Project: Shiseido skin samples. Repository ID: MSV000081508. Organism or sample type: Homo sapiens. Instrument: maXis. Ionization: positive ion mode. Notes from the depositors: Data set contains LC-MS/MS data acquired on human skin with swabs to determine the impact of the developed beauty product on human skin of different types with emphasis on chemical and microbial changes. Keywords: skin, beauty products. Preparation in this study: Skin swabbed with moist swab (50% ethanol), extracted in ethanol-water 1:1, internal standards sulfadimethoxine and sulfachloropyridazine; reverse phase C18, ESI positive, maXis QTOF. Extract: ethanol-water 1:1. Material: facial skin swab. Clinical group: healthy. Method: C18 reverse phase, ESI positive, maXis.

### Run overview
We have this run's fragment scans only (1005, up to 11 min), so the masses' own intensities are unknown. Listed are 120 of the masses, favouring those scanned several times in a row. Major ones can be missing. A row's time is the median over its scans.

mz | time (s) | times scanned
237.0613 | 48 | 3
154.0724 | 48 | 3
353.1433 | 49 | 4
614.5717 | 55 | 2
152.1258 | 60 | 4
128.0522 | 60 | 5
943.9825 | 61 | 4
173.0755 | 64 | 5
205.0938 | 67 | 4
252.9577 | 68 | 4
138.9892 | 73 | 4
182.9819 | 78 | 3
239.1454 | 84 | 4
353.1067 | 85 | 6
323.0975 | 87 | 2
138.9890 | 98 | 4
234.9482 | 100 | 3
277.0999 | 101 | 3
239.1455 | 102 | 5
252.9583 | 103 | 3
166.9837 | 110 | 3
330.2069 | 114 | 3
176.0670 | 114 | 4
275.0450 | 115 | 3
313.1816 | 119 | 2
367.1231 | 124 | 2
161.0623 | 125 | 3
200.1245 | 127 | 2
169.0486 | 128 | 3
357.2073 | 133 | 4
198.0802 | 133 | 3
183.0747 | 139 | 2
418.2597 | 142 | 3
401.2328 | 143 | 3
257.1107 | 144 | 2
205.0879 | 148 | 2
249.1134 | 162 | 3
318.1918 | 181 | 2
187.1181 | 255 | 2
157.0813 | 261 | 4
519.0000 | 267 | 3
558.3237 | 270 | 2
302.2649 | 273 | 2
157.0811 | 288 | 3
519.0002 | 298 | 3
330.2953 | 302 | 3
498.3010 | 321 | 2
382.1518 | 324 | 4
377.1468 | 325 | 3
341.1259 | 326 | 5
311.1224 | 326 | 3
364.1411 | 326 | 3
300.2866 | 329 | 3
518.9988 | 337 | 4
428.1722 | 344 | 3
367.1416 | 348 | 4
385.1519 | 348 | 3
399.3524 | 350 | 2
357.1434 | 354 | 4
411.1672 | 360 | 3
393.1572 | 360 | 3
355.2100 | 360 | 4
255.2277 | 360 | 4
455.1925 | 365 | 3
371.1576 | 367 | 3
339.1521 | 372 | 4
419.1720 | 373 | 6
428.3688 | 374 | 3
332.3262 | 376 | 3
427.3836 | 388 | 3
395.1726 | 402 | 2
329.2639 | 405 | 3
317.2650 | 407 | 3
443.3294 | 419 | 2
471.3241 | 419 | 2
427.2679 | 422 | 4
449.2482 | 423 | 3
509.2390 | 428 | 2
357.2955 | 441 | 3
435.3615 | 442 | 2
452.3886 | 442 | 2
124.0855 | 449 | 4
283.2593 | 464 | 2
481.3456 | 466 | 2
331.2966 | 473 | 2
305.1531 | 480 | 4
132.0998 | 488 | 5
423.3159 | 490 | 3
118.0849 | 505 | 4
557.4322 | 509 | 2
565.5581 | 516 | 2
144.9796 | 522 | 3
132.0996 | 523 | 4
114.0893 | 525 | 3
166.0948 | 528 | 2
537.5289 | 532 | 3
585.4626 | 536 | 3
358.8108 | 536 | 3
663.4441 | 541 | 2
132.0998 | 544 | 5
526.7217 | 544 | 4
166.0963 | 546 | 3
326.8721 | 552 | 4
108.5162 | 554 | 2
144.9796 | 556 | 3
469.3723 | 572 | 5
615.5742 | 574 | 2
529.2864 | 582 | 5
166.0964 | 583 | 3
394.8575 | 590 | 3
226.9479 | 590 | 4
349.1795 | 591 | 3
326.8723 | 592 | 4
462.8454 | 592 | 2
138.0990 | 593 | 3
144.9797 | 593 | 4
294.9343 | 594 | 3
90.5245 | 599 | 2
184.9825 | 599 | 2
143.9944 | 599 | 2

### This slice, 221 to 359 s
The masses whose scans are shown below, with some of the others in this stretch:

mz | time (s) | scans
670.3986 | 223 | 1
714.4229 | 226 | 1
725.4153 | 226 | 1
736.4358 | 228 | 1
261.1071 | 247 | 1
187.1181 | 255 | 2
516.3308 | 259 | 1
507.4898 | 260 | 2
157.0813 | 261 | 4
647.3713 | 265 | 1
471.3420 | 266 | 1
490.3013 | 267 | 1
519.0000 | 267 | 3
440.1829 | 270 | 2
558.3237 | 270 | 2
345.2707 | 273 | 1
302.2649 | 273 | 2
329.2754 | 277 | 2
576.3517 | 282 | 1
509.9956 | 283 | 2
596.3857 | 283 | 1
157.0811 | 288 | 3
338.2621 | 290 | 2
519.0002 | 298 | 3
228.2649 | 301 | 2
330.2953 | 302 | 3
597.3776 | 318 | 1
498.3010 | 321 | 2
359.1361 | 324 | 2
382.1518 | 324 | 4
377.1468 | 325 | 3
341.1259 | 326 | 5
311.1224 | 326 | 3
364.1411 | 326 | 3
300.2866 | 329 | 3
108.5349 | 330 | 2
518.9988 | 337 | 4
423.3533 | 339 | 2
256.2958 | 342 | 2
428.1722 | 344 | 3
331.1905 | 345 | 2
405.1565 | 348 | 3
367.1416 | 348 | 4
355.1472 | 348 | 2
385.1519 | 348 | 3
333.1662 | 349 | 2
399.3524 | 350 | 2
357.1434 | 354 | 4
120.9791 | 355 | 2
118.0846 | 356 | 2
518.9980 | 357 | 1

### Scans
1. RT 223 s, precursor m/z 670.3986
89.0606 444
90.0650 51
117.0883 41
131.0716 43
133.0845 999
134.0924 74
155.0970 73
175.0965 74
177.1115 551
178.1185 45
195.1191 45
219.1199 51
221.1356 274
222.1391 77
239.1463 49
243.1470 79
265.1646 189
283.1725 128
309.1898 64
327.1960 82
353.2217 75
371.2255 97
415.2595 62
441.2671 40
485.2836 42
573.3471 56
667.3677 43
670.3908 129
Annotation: Best ion formula, uncertain: C31H60NO14+. A better scan would help confirm this. (p = 0.72).
Fragment ions: 573.3471 = C26H53O13+ (loss of C5H7NO); 441.2671 = C20H41O10+; 371.2255 = C16H35O9+; 327.1960 = C21H27O3+; 309.1898 = C14H29O7+; 265.1646 = C12H25O6+; 239.1463 = C10H23O6+; 195.1191 = C15H15+; 177.1115 = C8H17O4+; 175.0965 = C8H15O4+; 133.0845 = C6H13O3+; 131.0716 = C6H11O3+; 89.0606 = C4H9O2+

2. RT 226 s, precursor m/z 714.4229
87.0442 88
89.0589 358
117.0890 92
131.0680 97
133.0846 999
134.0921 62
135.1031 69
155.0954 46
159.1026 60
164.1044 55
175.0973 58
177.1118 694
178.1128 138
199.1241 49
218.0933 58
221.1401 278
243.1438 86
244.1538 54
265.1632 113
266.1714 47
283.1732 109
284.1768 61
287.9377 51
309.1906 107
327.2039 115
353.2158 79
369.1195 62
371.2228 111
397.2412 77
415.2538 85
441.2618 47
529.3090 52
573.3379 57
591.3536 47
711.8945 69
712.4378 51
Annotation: By mass alone: 89.0589 C4H9O2+, 87.0442 C4H7O2+. Commonly read as 89.0589 (polyethylene glycol unit), though other structures fit.

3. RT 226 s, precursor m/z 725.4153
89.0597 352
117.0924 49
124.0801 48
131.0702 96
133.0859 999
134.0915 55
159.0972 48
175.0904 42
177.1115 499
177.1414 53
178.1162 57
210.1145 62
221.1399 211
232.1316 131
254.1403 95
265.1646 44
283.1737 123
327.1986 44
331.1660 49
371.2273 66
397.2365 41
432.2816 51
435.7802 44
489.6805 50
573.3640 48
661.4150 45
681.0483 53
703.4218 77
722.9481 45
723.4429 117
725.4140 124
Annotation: By mass alone: 89.0597 C4H9O2+. Commonly read as 89.0597 (polyethylene glycol unit), though other structures fit.

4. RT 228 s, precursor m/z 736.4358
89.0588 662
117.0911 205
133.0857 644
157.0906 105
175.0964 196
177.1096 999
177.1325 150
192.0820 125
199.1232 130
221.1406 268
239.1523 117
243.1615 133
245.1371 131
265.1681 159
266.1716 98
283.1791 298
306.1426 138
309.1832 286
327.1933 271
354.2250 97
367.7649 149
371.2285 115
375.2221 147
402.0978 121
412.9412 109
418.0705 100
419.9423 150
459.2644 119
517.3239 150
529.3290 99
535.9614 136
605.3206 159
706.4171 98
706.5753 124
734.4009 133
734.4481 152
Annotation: By mass alone: 89.0588 C4H9O2+. Commonly read as 89.0588 (polyethylene glycol unit), though other structures fit.

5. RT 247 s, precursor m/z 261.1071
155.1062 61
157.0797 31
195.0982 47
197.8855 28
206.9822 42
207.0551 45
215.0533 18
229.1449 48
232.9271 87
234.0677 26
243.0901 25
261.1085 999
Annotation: Best ion formula, uncertain: C13H18NaO4+. A better scan would help confirm this.

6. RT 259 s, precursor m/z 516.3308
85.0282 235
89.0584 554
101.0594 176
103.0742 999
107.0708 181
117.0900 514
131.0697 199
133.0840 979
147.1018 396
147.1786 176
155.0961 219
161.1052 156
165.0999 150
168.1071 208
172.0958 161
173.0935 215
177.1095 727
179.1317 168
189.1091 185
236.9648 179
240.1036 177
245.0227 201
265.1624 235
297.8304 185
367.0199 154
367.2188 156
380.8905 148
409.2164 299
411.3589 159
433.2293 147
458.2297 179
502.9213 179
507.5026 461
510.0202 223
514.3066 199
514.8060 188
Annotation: By mass alone: 89.0584 C4H9O2+. Commonly read as 89.0584 (polyethylene glycol unit), though other structures fit.

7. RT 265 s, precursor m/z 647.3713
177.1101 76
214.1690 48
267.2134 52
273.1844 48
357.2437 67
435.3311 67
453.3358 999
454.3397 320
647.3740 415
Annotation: [M+H]+ of C36H54O10; a weak lead is CC1(C(=O)O)CCC2(C)CCC3(C)C(=CC(=O)C4C5(C)CCC(OC6OC(C(=O)O)C(O)C(O)C6O)C(C)(C)C5CCC43C)C2C1 or something close to it. A better scan would help confirm this. (p = 0.61).
Fragment ions: 647.3740 = precursor; 453.3358 = C30H45O3+; 357.2437 = C23H33O3+; 273.1844 = C18H25O2+; 267.2134 = C20H27+

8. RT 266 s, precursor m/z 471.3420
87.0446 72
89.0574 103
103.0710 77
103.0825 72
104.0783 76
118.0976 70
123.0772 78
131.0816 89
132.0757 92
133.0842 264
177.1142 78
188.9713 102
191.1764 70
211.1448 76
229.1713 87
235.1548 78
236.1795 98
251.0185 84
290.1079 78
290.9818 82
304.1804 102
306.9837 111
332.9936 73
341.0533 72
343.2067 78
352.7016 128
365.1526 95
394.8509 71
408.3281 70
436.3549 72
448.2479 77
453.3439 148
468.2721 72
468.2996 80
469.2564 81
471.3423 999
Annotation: Best ion formula, uncertain: C30H47O4+. A better scan would help confirm this.

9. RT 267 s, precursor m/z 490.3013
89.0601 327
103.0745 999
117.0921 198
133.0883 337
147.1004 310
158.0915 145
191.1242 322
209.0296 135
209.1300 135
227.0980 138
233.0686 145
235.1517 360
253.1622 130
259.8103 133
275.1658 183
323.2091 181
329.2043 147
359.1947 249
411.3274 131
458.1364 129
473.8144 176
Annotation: Best ion formula, uncertain: C24H44NO9+. (p = 0.51).
Chance of each structure for C24H43NO9 [M+H]+: CC(COCCOCCOc1ccc(N)cc1)OCC(C)OCCOCCOCCOCCO 34%; something else 66%
Fragment ions: 253.1622 = C11H25O6+; 235.1517 = C11H23O5+; 209.0296 = C6H9O8+; 147.1004 = C7H15O3+; 117.0921 = C6H13O2+; 103.0745 = C5H11O2+; 89.0601 = C4H9O2+

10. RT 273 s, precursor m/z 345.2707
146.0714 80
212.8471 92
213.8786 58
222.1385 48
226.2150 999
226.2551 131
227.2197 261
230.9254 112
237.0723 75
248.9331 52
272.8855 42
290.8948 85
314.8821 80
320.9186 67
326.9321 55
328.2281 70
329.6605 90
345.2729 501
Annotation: Best ion formula, uncertain: C18H37N2O4+. A better scan would help confirm this. (p = 0.67).
Chance of each structure for C18H36N2O4 [M+H]+: CCCCCCCCCCCC(=O)NCCN(CCO)CC(=O)O 32%; something else 68%
Fragment ions: 345.2729 = precursor; 226.2551 = C15H32N+; 226.2150 = C14H28NO+

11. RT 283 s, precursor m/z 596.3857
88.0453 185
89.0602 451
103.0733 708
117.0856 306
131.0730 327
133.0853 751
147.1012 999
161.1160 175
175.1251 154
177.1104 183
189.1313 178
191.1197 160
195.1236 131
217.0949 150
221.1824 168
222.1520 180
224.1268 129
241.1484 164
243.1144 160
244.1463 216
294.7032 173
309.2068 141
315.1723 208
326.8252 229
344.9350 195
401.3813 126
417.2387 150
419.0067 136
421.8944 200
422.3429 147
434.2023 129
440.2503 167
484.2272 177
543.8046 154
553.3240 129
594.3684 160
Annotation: Best ion formula, uncertain: C32H54NO9+. This spectrum alone may not be enough to confirm it. (p = 0.58).
Chance of each structure for C32H53NO9 [M+H]+: CC(=O)NC1C(OC2CC3C4CCC(C(C)CCC(=O)O)C4(C)CCC3C3(C)CCC(O)CC23)OC(CO)C(O)C1O 6%; CC(=O)NC1C(OC2CCC3(C)C(C2)CC(O)C2C3CCC3(C)C(C(C)CCC(=O)O)CCC23)OC(CO)C(O)C1O 4%; CC(=O)NC1C(OC2CC3CC(O)CCC3(C)C3CCC4(C)C(C(C)CCC(=O)O)CCC4C23)OC(CO)C(O)C1O 3%; CC(=O)NC1C(OC2CCC3(C)C(CCC4C3CC(O)C3(C)C(C(C)CCC(=O)O)CCC43)C2)OC(CO)C(O)C1O 3%; something else 84%
Fragment ions: 422.3429 = C29H44NO+; 401.3813 = C28H49O+; 315.1723 = C23H23O+; 309.2068 = C18H29O4+; 243.1144 = C19H15+; 224.1268 = C12H18NO3+; 195.1236 = C8H19O5+; 161.1160 = C8H17O3+; 147.1012 = C7H15O3+

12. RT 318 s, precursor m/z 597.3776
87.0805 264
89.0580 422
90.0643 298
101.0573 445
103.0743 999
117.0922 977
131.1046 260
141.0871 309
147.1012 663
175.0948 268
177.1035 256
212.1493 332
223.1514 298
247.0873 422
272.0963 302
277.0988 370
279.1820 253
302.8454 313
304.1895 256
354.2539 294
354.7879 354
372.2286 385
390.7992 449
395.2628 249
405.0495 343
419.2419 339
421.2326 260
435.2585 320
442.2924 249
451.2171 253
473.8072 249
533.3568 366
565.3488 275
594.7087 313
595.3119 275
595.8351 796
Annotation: Precursor loses CH4O to 565.3488, CH2O2 + H2O to 533.3568. By mass alone: 89.0580 C4H9O2+. Commonly read as 89.0580 (polyethylene glycol unit), though other structures fit.

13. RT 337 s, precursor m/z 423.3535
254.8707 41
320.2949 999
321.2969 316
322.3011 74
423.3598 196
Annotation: Best ion formula, uncertain: C25H47N2O3+. A better scan would help confirm this. (p = 0.70).
Chance of each structure for C25H46N2O3 [M+H]+: CCCCCC=CCC=CCCCCCCCC(=O)NCCC[N+](C)(C)CC(=O)[O-] 28%; something else 72%
Fragment ions: 423.3598 = precursor; 320.2949 = C21H38NO+

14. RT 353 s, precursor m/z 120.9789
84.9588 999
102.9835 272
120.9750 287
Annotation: Likely inorganic or metal-containing ion. (p = 0.80)

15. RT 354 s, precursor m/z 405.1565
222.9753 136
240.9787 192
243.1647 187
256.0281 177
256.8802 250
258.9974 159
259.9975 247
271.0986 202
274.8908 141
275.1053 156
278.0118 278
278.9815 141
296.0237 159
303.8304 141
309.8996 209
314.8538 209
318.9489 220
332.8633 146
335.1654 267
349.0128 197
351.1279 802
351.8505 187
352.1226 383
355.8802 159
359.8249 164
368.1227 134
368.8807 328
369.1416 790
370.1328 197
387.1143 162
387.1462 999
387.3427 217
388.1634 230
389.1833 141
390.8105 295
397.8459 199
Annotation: Precursor loses H2O to 387.1462, 3 H2O to 351.1279.

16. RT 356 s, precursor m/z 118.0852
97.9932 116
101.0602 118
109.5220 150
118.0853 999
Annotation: Best ion formula, uncertain: C5H12NO2+. A better scan would help confirm this.

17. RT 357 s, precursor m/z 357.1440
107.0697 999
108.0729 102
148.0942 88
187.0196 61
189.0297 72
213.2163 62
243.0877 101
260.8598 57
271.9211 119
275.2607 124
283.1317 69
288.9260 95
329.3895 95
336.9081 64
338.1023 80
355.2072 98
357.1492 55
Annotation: By mass alone: 107.0697 C4H11O3+. Candidate ion formulas, none certain: C19H21N2O5+, score 0.22.

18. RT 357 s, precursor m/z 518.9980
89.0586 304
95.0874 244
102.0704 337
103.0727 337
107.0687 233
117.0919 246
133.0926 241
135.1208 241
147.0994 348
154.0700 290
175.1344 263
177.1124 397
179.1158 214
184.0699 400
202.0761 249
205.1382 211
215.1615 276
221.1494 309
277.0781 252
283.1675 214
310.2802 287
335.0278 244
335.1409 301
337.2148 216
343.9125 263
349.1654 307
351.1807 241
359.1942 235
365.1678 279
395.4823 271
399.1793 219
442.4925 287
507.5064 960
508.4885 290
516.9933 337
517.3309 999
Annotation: By mass alone: 107.0687 C4H11O3+, 95.0874 C7H11+, 89.0586 C4H9O2+. Commonly read as 89.0586 (polyethylene glycol unit), though other structures fit.

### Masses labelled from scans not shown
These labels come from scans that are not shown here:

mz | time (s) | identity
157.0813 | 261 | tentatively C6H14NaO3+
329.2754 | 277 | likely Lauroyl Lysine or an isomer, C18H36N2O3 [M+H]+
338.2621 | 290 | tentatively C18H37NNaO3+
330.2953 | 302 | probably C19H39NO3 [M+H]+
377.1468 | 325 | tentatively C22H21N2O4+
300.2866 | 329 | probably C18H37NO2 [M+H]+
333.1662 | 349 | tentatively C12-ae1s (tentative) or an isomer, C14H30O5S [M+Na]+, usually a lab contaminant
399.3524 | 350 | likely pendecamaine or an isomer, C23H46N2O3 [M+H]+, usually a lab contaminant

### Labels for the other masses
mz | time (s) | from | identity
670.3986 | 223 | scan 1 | tentatively C31H60NO14+
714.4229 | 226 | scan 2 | unlabelled
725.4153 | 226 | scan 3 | unlabelled
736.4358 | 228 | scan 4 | unlabelled
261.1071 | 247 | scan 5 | tentatively C13H18NaO4+
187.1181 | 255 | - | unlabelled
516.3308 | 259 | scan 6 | unlabelled
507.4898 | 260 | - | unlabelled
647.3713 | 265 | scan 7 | tentatively CC1(C(=O)O)CCC2(C)CCC3(C)C(=CC(=O)C4C5(C)CCC(OC6OC(C(=O)O)C(O)C(O)C6O)C(C)(C)C5CCC43C)C2C1 or an isomer, C36H54O10 [M+H]+
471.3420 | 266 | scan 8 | tentatively C30H47O4+
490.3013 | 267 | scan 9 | tentatively C24H44NO9+
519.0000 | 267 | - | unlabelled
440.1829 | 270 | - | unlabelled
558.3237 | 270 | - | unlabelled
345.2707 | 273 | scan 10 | tentatively C18H37N2O4+
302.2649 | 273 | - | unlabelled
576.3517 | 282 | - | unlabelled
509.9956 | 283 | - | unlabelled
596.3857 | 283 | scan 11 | tentatively C32H54NO9+
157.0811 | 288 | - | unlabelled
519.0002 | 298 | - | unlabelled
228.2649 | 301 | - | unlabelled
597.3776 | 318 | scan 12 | unlabelled
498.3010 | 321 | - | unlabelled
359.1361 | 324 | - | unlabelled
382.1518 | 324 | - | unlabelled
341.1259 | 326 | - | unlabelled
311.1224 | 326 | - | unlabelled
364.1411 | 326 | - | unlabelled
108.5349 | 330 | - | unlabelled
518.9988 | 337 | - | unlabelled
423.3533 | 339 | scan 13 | tentatively C25H47N2O3+
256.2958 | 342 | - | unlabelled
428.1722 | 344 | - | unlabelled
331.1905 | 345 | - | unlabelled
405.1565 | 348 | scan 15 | unlabelled
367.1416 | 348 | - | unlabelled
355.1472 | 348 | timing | probably [M+2Na-H]+ of the molecule that gives 333.1662 (tentatively C12-ae1s (tentative) or an isomer), usually a lab contaminant
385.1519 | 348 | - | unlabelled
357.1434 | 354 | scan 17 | unlabelled
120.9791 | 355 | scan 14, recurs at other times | probably an inorganic or metal-containing ion (perhaps background, or a peak's tail)
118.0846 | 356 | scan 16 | tentatively C5H12NO2+
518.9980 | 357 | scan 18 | unlabelled

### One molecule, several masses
- At 349 s, 2 masses probably come from one molecule, tentatively C12-ae1s (tentative) or an isomer (C14H30O5S), usually a lab contaminant: 333.1662 [M+Na]+ and 355.1472 [M+2Na-H]+.